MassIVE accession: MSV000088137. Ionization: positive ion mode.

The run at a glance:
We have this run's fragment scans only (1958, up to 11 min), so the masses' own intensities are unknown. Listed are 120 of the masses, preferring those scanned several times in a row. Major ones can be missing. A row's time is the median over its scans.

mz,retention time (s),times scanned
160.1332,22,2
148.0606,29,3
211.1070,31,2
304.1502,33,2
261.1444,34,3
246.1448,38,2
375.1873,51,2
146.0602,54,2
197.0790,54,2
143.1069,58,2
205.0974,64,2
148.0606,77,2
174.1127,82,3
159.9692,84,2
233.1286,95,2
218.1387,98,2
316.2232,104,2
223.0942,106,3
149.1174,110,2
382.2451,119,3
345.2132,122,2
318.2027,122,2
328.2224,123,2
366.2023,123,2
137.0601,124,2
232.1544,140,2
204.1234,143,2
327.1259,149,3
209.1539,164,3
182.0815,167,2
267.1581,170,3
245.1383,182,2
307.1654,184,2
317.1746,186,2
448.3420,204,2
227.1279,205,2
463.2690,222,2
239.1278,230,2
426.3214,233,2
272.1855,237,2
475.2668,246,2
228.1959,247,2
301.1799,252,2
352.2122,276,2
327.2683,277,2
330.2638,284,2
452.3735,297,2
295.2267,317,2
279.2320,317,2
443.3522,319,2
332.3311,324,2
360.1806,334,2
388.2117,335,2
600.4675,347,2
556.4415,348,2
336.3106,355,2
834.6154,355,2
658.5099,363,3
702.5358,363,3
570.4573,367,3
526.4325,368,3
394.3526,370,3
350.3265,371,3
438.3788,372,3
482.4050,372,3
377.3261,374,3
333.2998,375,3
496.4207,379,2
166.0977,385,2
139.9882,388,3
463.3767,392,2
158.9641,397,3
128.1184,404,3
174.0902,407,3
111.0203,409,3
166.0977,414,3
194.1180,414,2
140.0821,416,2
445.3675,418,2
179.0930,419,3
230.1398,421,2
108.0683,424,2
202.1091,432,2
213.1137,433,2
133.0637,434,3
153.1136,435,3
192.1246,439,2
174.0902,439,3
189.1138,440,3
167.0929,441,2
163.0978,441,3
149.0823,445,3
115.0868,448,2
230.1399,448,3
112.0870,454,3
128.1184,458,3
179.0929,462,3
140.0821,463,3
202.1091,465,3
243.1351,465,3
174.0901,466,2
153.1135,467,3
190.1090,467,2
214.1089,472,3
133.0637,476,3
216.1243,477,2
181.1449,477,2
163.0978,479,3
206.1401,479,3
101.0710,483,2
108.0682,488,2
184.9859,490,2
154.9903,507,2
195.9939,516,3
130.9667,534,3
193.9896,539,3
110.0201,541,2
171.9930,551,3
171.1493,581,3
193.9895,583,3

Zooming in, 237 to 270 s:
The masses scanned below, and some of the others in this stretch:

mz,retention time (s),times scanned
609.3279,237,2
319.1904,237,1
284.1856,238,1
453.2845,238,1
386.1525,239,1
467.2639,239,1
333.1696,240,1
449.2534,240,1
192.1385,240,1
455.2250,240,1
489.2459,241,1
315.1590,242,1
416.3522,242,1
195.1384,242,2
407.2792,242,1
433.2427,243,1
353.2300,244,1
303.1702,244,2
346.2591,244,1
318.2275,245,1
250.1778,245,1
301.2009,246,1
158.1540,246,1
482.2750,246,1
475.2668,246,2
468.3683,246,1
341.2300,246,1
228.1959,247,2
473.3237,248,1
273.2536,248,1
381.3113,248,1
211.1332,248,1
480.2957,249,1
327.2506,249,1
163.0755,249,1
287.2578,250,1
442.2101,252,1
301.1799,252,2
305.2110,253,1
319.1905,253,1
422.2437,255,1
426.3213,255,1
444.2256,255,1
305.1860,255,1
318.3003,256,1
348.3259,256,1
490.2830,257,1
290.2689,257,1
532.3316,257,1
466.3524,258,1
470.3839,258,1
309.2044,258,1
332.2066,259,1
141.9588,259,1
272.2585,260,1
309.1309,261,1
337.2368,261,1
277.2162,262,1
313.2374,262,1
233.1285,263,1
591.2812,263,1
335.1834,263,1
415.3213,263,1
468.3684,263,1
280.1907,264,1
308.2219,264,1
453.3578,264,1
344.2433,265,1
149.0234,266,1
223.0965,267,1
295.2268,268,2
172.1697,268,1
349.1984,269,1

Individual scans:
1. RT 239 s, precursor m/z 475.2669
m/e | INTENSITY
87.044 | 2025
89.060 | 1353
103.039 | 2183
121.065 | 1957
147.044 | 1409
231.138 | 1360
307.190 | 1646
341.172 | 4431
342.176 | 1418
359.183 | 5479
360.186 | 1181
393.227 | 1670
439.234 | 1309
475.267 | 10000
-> Best ion formula, uncertain: C25H40NaO7+. Confidence 0.57.
Candidates for C25H40O7 [M+Na]+, with the chance of each: CCC(C)(C)C(=O)OC1CC(CO)C=C2C=CC(C)C(CCC(O)CC(O)CC(=O)O)C21, p=0.22 | CCC(C)(C)C(=O)OC1CC(C)C(O)C2=CC(O)C(C)C(CCC3CC(O)CC(=O)O3)C21, p=0.13 | other, p=0.65
Peaks: 87.044 C4H7O2+ | 103.039 C4H7O3+ | 121.065 C8H9O+ | 147.044 C9H7O2+ | 231.138 C15H19O2+ | 307.190 C18H27O4+ | 341.172 C19H26NaO4+ | 359.183 C19H28NaO5+ | 393.227 C22H33O6+ | 475.267 C25H40NaO7+ (precursor)

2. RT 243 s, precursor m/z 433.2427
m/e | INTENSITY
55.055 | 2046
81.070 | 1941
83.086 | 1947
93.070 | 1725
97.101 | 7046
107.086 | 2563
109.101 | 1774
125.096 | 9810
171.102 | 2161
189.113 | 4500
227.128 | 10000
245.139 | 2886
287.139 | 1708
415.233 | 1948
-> Best ion formula, uncertain: C21H37O9+.
Peaks: 55.055 C4H7+ | 81.070 C6H9+ | 83.086 C6H11+ | 93.070 C7H9+ | 97.101 C7H13+ | 107.086 C8H11+ | 109.101 C8H13+ | 125.096 C8H13O+ | 171.102 C9H15O3+ | 189.113 C9H17O4+ | 227.128 C12H19O4+ | 245.139 C12H21O5+ | 415.233 C21H35O8+

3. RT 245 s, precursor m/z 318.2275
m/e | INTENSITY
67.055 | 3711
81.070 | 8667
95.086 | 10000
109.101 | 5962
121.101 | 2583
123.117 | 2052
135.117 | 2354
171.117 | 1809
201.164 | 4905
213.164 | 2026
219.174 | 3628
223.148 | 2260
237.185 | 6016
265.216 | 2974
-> C16H32NO5+; most likely C16H28O5 as [M+NH4]+. No structure assigned. Confidence 0.94.
Peaks: 67.055 C5H7+ | 81.070 C6H9+ | 95.086 C7H11+ | 109.101 C8H13+ | 121.101 C9H13+ | 123.117 C9H15+ | 135.117 C10H15+ | 171.117 C13H15+ | 201.164 C15H21+ | 219.174 C15H23O+ | 237.185 C15H25O2+

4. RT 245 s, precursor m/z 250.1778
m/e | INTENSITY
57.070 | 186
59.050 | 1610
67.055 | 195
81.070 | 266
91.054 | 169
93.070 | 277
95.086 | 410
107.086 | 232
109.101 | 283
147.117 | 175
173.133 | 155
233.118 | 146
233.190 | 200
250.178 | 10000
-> [M+Na]+ of C13H25NO2; a weak lead is 13-aminotridec-8-enoic acid, NCCCCC=CCCCCCCC(=O)O or something close to it. Confidence 0.62. Class: Fatty Acyls. Another ion of the same compound would help confirm this.
Peaks: 57.070 C4H9+ | 59.050 C3H7O+ | 67.055 C5H7+ | 81.070 C6H9+ | 91.054 C7H7+ | 93.070 C7H9+ | 95.086 C7H11+ | 107.086 C8H11+ | 109.101 C8H13+ | 147.117 C11H15+ | 173.133 C13H17+ | 250.178 C13H25NNaO2+ (precursor)

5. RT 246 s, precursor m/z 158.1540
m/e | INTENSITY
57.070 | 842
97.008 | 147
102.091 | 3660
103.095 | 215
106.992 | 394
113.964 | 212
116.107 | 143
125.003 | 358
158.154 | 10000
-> Ion formula C9H20NO+; adduct and structure open. Confidence 1.00.
Peaks: 57.070 C4H9+ | 102.091 C5H12NO+ | 158.154 C9H20NO+ (precursor)

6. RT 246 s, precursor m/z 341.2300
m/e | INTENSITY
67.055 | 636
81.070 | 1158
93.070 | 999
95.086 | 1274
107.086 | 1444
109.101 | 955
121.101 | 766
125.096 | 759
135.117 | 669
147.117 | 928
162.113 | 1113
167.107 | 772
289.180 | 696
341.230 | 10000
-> Low-mass fragments fit 162.113 C7H16NO3+, 147.117 C11H15+, 135.117 C10H15+, 125.096 C8H13O+, 121.101 C9H13+, 109.101 C8H13+, 107.086 C8H11+, 95.086 C7H11+, 93.070 C7H9+, 81.070 C6H9+, 67.055 C5H7+. No formula scored well. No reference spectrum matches.

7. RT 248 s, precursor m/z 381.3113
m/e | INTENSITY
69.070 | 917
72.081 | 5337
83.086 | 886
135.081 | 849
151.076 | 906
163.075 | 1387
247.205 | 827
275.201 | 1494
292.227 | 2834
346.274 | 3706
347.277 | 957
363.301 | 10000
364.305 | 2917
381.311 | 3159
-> C22H41N2O3+; most likely C22H40N2O3 as [M+H]+. No structure assigned. Confidence 0.92.
Peaks: 69.070 C5H9+ | 72.081 C4H10N+ | 83.086 C6H11+ | 135.081 C9H11O+ | 151.076 C9H11O2+ | 163.075 C10H11O2+ | 247.205 C17H27O+ | 292.227 C18H30NO2+ | 346.274 C22H36NO2+ | 363.301 C22H39N2O2+ | 381.311 C22H41N2O3+ (precursor)

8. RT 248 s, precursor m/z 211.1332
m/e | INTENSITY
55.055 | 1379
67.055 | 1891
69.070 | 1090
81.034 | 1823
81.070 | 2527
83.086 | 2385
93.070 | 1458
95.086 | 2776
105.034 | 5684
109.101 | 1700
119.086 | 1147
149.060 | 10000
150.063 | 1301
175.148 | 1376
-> Ion formula C12H19O3+; adduct and structure open. Confidence 1.00.
Peaks: 55.055 C4H7+ | 67.055 C5H7+ | 69.070 C5H9+ | 81.034 C5H5O+ | 81.070 C6H9+ | 83.086 C6H11+ | 93.070 C7H9+ | 95.086 C7H11+ | 105.034 C7H5O+ | 109.101 C8H13+ | 119.086 C9H11+ | 149.060 C9H9O2+

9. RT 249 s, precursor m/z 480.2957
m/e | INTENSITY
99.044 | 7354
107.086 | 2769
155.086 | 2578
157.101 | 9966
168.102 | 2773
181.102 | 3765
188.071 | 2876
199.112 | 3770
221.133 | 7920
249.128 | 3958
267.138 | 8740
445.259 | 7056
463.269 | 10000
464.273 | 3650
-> Best ion formula, uncertain: C26H42NO7+. Confidence 0.86.
Peaks: 99.044 C5H7O2+ | 107.086 C8H11+ | 155.086 C12H11+ | 157.101 C12H13+ | 168.102 C9H14NO2+ | 181.102 C14H13+ | 188.071 C11H10NO2+ | 199.112 C14H15O+ | 221.133 C17H17+ | 249.128 C18H17O+ | 445.259 C26H37O6+ | 463.269 C26H39O7+

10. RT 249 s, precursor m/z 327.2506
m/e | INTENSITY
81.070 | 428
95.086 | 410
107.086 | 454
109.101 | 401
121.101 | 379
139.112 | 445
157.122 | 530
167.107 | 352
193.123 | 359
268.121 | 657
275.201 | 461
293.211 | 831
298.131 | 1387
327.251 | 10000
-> Low-mass fragments fit 121.101 C9H13+, 109.101 C8H13+, 107.086 C8H11+, 95.086 C7H11+, 81.070 C6H9+. No formula scored well. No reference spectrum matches.

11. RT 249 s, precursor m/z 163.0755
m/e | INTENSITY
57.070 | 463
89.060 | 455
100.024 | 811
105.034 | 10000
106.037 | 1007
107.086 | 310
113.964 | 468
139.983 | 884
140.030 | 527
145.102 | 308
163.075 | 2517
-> Ion formula C10H11O2+; adduct and structure open. Confidence 0.94.
Candidates, with the chance of each: 3-hydroxypropyl benzoate, O=C(OCCCO)c1ccccc1 as [M+H-H2O]+, p=0.05 | Benzoylacetone, CC(=O)CC(=O)c1ccccc1 as [M+H]+, p=0.05 | Allyl benzoate, C=CCOC(=O)c1ccccc1 as [M+H]+, p=0.04 | other, p=0.86
Peaks: 105.034 C7H5O+ | 163.075 C10H11O2+ (precursor)

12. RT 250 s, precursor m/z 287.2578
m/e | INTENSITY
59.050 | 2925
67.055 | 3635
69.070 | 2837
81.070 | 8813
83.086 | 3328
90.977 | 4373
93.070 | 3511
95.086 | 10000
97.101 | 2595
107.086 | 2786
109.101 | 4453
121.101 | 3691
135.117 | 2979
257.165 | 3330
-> Best ion formula, uncertain: C17H35O3+. Confidence 0.80.
Peaks: 59.050 C3H7O+ | 67.055 C5H7+ | 69.070 C5H9+ | 81.070 C6H9+ | 83.086 C6H11+ | 93.070 C7H9+ | 95.086 C7H11+ | 97.101 C7H13+ | 107.086 C8H11+ | 109.101 C8H13+ | 121.101 C9H13+ | 135.117 C10H15+

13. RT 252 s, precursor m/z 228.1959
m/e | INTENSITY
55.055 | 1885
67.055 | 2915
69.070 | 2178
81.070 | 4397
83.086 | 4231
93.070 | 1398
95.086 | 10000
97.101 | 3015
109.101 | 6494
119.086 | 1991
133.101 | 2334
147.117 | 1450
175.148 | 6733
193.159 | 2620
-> Appears at about the same time as scan 4, and together they fit one molecule, C13H25NO2, as [M+Na]+ there and [M+H]+ here. The ion is then C13H26NO2+.
Peaks: 55.055 C4H7+ | 67.055 C5H7+ | 69.070 C5H9+ | 81.070 C6H9+ | 83.086 C6H11+ | 93.070 C7H9+ | 95.086 C7H11+ | 97.101 C7H13+ | 109.101 C8H13+ | 119.086 C9H11+ | 133.101 C10H13+ | 147.117 C11H15+ | 175.148 C13H19+ | 193.159 C13H21O+

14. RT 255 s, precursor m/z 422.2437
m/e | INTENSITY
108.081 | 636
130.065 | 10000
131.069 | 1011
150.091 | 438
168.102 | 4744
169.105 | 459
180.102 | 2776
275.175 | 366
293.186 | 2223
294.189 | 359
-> C25H32N3O3+; most likely C25H31N3O3 as [M+H]+. No structure assigned. Confidence 0.90.
Peaks: 108.081 C7H10N+ | 130.065 C9H8N+ | 150.091 C9H12NO+ | 168.102 C9H14NO2+ | 180.102 C10H14NO2+ | 293.186 C16H25N2O3+

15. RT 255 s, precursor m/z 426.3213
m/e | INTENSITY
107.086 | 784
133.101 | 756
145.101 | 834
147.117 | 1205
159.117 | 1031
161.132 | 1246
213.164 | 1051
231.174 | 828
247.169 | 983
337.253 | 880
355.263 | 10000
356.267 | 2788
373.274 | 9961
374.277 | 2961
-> C24H40O5, seen as [M+NH4]+. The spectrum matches cholic acid, CC(CCC(=O)O)C1CCC2C3C(O)CC4CC(O)CCC4(C)C3CC(O)C12C (MSI level 2). Class: Lipids and lipid-like molecules > Steroids and steroid derivatives.
Peaks: 107.086 C8H11+ | 133.101 C10H13+ | 145.101 C11H13+ | 147.117 C11H15+ | 159.117 C12H15+ | 161.132 C12H17+ | 213.164 C16H21+ | 337.253 C24H33O+ | 355.263 C24H35O2+ | 373.274 C24H37O3+

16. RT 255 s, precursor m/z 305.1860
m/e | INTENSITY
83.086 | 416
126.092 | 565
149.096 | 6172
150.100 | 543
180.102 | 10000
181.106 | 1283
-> Ion formula C17H25N2O3+; adduct and structure open. Another ion of the same compound would help confirm this. Confidence 0.90.
Peaks: 83.086 C6H11+ | 126.092 C7H12NO+ | 149.096 C10H13O+ | 180.102 C10H14NO2+

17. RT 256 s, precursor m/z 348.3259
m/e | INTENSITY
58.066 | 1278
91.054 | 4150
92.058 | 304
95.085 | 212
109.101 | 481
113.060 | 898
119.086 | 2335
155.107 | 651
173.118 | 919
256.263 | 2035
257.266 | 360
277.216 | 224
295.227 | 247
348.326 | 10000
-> C23H42NO+; most likely C23H42NO as [M]+. No structure assigned. Confidence 0.89. Class: Benzene and substituted derivatives.
Candidates for C23H42NO [M]+, with the chance of each: C[N+](C)(CCCCCCCCCCCCCCO)Cc1ccccc1 (in silico), p=0.20 | other, p=0.80
Peaks: 58.066 C3H8N+ | 91.054 C7H7+ | 95.085 C7H11+ | 109.101 C8H13+ | 119.086 C9H11+ | 256.263 C16H34NO+ | 348.326 C23H42NO+ (precursor)

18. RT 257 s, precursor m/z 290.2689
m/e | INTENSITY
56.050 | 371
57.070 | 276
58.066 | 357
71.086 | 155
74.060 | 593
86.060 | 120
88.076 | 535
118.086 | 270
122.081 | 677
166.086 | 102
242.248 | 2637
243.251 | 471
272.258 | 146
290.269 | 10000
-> C16H36NO3+; most likely C16H35NO3 as [M+H]+. No structure assigned. Confidence 0.90. Class: Organonitrogen compounds.
Candidates for C16H35NO3 [M+H]+, with the chance of each: N,N-bis(2-hydroxyethyl)dodecan-1-amine oxide, CCCCCCCCCCCC[N+]([O-])(CCO)CCO, p=0.49 | other, p=0.51
Peaks: 56.050 C3H6N+ | 57.070 C4H9+ | 58.066 C3H8N+ | 71.086 C5H11+ | 74.060 C3H8NO+ | 86.060 C4H8NO+ | 88.076 C4H10NO+ | 118.086 C5H12NO2+ | 122.081 C4H12NO3+ | 242.248 C15H32NO+ | 272.258 C16H34NO2+ | 290.269 C16H36NO3+ (precursor)

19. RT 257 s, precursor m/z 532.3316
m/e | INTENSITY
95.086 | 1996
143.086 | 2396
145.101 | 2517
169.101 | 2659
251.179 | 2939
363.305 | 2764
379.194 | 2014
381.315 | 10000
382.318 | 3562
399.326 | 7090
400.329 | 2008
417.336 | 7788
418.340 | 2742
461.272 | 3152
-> Best ion formula, uncertain: C27H50NO7S+.

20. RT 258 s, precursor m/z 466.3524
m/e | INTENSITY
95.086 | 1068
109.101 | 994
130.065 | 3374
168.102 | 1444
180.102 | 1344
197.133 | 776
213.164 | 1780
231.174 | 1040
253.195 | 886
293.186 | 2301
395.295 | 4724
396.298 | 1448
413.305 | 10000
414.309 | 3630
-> Ion formula C27H48NO5+; adduct and structure open. Confidence 1.00. Class: Steroids and steroid derivatives.
Peaks: 95.086 C7H11+ | 109.101 C8H13+ | 168.102 C9H14NO2+ | 180.102 C10H14NO2+ | 197.133 C15H17+ | 213.164 C16H21+ | 231.174 C16H23O+ | 253.195 C19H25+ | 395.295 C27H39O2+ | 413.305 C27H41O3+

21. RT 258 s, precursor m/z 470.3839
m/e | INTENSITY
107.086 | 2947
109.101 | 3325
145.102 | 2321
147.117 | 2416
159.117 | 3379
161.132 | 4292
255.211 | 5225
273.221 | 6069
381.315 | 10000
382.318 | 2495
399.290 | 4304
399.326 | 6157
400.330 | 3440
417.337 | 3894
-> C27H52NO5+; most likely C27H48O5 as [M+NH4]+. No structure assigned. Confidence 0.91. Class: Steroids and steroid derivatives.
Peaks: 107.086 C8H11+ | 109.101 C8H13+ | 145.102 C11H13+ | 147.117 C11H15+ | 159.117 C12H15+ | 161.132 C12H17+ | 255.211 C19H27+ | 381.315 C27H41O+ | 399.326 C27H43O2+ | 417.337 C27H45O3+

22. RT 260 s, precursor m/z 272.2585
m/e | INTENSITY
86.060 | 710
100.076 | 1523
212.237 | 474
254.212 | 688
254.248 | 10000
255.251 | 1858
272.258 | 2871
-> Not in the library, but it fragments like N-(10-hydroxy-10-methylundecyl)acetamide (CC(=O)NCCCCCCCCCC(C)(C)O) offset by +28.0313 = +C2H4. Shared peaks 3, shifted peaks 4. Likely C16H33NO2, observed as [M+H]+. The formula is firmer than the structure.
Peaks: 100.076 C5H10NO+ | 212.237 C14H30N+ | 254.248 C16H32NO+ | 272.258 C16H34NO2+ (precursor)

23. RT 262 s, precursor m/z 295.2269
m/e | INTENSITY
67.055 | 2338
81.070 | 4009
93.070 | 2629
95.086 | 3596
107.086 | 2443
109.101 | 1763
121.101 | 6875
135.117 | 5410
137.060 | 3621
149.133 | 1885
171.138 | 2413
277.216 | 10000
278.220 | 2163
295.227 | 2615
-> Ion formula C18H31O3+; adduct and structure open. Confidence 1.00.
Peaks: 67.055 C5H7+ | 81.070 C6H9+ | 93.070 C7H9+ | 95.086 C7H11+ | 107.086 C8H11+ | 109.101 C8H13+ | 121.101 C9H13+ | 135.117 C10H15+ | 137.060 C8H9O2+ | 149.133 C11H17+ | 171.138 C10H19O2+ | 277.216 C18H29O2+ | 295.227 C18H31O3+ (precursor)

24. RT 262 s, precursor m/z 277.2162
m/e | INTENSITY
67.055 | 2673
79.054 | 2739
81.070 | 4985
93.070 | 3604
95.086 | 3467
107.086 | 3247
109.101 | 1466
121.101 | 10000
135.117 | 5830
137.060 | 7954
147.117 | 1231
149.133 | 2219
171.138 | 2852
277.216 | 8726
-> Ion formula C18H29O2+; adduct and structure open. Confidence 1.00. Class: Fatty Acyls.
Peaks: 67.055 C5H7+ | 79.054 C6H7+ | 81.070 C6H9+ | 93.070 C7H9+ | 95.086 C7H11+ | 107.086 C8H11+ | 109.101 C8H13+ | 121.101 C9H13+ | 135.117 C10H15+ | 137.060 C8H9O2+ | 147.117 C11H15+ | 149.133 C11H17+ | 171.138 C10H19O2+ | 277.216 C18H29O2+ (precursor)

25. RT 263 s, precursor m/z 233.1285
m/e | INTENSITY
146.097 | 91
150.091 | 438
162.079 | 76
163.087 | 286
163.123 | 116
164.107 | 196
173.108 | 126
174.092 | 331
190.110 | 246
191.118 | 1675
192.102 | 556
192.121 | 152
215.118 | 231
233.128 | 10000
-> Ion formula C13H17N2O2+; adduct and structure open. Confidence 1.00.
Peaks: 146.097 C10H12N+ | 150.091 C9H12NO+ | 163.087 C9H11N2O+ | 163.123 C10H15N2+ | 164.107 C10H14NO+ | 173.108 C11H13N2+ | 174.092 C11H12NO+ | 190.110 C11H14N2O+• | 191.118 C11H15N2O+ | 192.102 C11H14NO2+ | 215.118 C13H15N2O+ | 233.128 C13H17N2O2+ (precursor)

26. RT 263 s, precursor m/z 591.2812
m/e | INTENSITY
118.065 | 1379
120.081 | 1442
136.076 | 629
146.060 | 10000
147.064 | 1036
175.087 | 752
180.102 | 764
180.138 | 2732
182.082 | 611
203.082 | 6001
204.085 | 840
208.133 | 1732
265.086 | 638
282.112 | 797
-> Best ion formula, uncertain: C32H39N4O7+. Confidence 0.54.
Peaks: 118.065 C8H8N+ | 120.081 C8H10N+ | 136.076 C8H10NO+ | 146.060 C9H8NO+ | 175.087 C10H11N2O+ | 180.102 C10H14NO2+ | 180.138 C11H18NO+ | 182.082 C9H12NO3+ | 203.082 C11H11N2O2+ | 208.133 C12H18NO2+ | 265.086 C17H13O3+ | 282.112 C17H16NO3+

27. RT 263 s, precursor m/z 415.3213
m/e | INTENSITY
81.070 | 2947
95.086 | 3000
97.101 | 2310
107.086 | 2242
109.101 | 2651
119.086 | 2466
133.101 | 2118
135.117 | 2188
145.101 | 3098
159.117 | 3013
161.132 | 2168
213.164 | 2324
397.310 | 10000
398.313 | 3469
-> Ion formula C27H43O3+; adduct and structure open. Confidence 1.00. Class: Steroids and steroid derivatives.
Peaks: 81.070 C6H9+ | 95.086 C7H11+ | 97.101 C7H13+ | 107.086 C8H11+ | 109.101 C8H13+ | 119.086 C9H11+ | 133.101 C10H13+ | 135.117 C10H15+ | 145.101 C11H13+ | 159.117 C12H15+ | 161.132 C12H17+ | 213.164 C16H21+ | 397.310 C27H41O2+

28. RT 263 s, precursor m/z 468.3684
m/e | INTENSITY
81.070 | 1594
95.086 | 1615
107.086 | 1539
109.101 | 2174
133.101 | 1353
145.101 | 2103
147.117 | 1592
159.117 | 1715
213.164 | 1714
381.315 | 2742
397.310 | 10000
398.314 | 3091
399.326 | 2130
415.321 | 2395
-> [M+NH4]+ of C27H46O5, probably trihydroxycholestanoic acid, CC(CCCC(C)C1CCC2C3C(O)CC4CC(O)CCC4(C)C3CC(O)C12C)C(=O)O. Confidence 0.76. Class: Steroids and steroid derivatives.
Candidates for C27H46O5 [M+NH4]+, with the chance of each: trihydroxycholestanoic acid, CC(CCCC(C)C1CCC2C3C(O)CC4CC(O)CCC4(C)C3CC(O)C12C)C(=O)O, p=0.76 | CC(CCCC(C)C1CC(O)C2C3C(O)CC4CC(O)CCC4(C)C3CCC12C)C(=O)O, p=0.03 | other, p=0.21
Peaks: 81.070 C6H9+ | 95.086 C7H11+ | 107.086 C8H11+ | 109.101 C8H13+ | 133.101 C10H13+ | 145.101 C11H13+ | 147.117 C11H15+ | 159.117 C12H15+ | 213.164 C16H21+ | 397.310 C27H41O2+ | 415.321 C27H43O3+

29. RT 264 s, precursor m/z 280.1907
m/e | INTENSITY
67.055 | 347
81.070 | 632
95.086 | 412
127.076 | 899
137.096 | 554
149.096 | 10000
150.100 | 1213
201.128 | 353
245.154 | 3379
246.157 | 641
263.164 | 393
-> Ion formula C16H26NO3+; adduct and structure open. Confidence 1.00.
Peaks: 81.070 C6H9+ | 95.086 C7H11+ | 127.076 C7H11O2+ | 137.096 C9H13O+ | 149.096 C10H13O+ | 245.154 C16H21O2+

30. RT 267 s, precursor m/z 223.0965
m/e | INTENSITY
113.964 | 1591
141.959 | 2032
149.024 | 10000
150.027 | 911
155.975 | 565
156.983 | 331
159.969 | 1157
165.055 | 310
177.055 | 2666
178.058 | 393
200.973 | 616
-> C12H14O4, seen as [M+H]+; assigned to Diethyl phthalate, CCOC(=O)c1ccccc1C(=O)OCC. Confidence 0.95. Class: Benzene and substituted derivatives.
Candidates for C12H14O4 [M+H]+, with the chance of each: Diethyl phthalate, CCOC(=O)c1ccccc1C(=O)OCC, p=0.95 | other, p=0.05
Peaks: 149.024 C8H5O3+ | 177.055 C10H9O3+

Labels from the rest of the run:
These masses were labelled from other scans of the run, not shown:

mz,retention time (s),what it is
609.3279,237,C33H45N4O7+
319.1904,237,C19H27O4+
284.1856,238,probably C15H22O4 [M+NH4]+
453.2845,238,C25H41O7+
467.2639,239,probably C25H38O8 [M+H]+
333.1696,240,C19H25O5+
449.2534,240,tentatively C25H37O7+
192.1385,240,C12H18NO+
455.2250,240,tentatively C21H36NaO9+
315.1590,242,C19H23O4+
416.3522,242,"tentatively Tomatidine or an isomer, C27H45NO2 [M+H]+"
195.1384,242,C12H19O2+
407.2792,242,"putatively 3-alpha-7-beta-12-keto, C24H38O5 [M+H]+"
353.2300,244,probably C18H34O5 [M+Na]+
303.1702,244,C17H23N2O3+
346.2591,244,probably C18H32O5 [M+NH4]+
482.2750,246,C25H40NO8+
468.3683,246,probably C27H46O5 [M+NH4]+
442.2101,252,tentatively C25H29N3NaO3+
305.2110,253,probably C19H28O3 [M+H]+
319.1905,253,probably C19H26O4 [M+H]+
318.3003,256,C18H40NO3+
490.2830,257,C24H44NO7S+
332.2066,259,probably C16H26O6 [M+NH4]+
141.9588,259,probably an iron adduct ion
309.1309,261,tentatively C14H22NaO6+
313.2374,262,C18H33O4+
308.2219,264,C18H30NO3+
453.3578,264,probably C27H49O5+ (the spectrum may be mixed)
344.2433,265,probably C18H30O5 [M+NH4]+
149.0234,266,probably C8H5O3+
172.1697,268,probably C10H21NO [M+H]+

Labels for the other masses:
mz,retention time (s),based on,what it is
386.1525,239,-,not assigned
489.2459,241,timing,probably [M+Na]+ of the molecule that gives 467.2639 (C25H38O8)
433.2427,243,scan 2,tentatively C21H37O9+
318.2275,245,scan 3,probably C16H28O5 [M+NH4]+
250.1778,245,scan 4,"tentatively 13-aminotridec-8-enoic acid or an isomer, C13H25NO2 [M+Na]+"
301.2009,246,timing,probably [M+H]+ of the molecule that gives 318.2275 (C16H28O5)
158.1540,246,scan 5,C9H20NO+
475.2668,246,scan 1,tentatively C25H40NaO7+
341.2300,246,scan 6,not assigned
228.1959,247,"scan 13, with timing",probably [M+H]+ of the molecule that gives 250.1778 (tentatively 13-aminotridec-8-enoic acid or an isomer)
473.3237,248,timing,probably [M+Na]+ of the molecule that gives 468.3683 (C27H46O5)
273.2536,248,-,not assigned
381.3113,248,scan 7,probably C22H40N2O3 [M+H]+
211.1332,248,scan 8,C12H19O3+
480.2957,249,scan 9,tentatively C26H42NO7+
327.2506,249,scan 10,not assigned
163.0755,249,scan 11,C10H11O2+
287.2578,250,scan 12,tentatively C17H35O3+
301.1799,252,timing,probably [M+H-H2O]+ of the molecule that gives 319.1905 (C19H26O4)
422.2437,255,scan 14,probably C25H31N3O3 [M+H]+
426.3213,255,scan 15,"putatively cholic acid, C24H40O5 [M+NH4]+"
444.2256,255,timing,probably [M+Na]+ of the molecule that gives 422.2437 (C25H31N3O3)
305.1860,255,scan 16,probably C17H25N2O3+
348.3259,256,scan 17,probably C23H42NO [M]+
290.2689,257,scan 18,probably C16H35NO3 [M+H]+
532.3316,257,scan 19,tentatively C27H50NO7S+
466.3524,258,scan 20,C27H48NO5+
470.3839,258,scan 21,probably C27H48O5 [M+NH4]+
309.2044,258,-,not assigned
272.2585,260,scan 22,probably C16H33NO2 [M+H]+
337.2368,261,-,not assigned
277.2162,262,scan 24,C18H29O2+
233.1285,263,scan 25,C13H17N2O2+
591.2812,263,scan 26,tentatively C32H39N4O7+
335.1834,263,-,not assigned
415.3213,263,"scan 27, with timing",probably [M+H-2H2O]+ of the molecule that gives 468.3684 (likely trihydroxycholestanoic acid)
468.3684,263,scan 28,"likely trihydroxycholestanoic acid, C27H46O5 [M+NH4]+"
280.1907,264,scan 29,C16H26NO3+
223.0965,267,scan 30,"Diethyl phthalate, C12H14O4 [M+H]+, usually a lab contaminant"
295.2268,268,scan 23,C18H31O3+
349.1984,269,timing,probably [M+Na]+ of the molecule that gives 344.2433 (C18H30O5)

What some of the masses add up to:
- At 239 s, 2 masses probably come from one molecule, C25H38O8: 467.2639 [M+H]+ and 489.2459 [M+Na]+.
- At 245 s, 2 masses probably come from one molecule, C16H28O5: 318.2275 [M+NH4]+ and 301.2009 [M+H]+.
- At 245 s, 2 masses probably come from one molecule, tentatively 13-aminotridec-8-enoic acid or an isomer (C13H25NO2): 250.1778 [M+Na]+ and 228.1959 [M+H]+.
- At 246 s, 2 masses probably come from one molecule, C27H46O5: 468.3683 [M+NH4]+ and 473.3237 [M+Na]+.
- At 253 s, 2 masses probably come from one molecule, C19H26O4: 319.1905 [M+H]+ and 301.1799 [M+H-H2O]+.
- At 255 s, 2 masses probably come from one molecule, C25H31N3O3: 422.2437 [M+H]+ and 444.2256 [M+Na]+.
- At 263 s, 2 masses probably come from one molecule, likely trihydroxycholestanoic acid (C27H46O5): 468.3684 [M+NH4]+ and 415.3213 [M+H-2H2O]+.
- At 265 s, 2 masses probably come from one molecule, C18H30O5: 344.2433 [M+NH4]+ and 349.1984 [M+Na]+.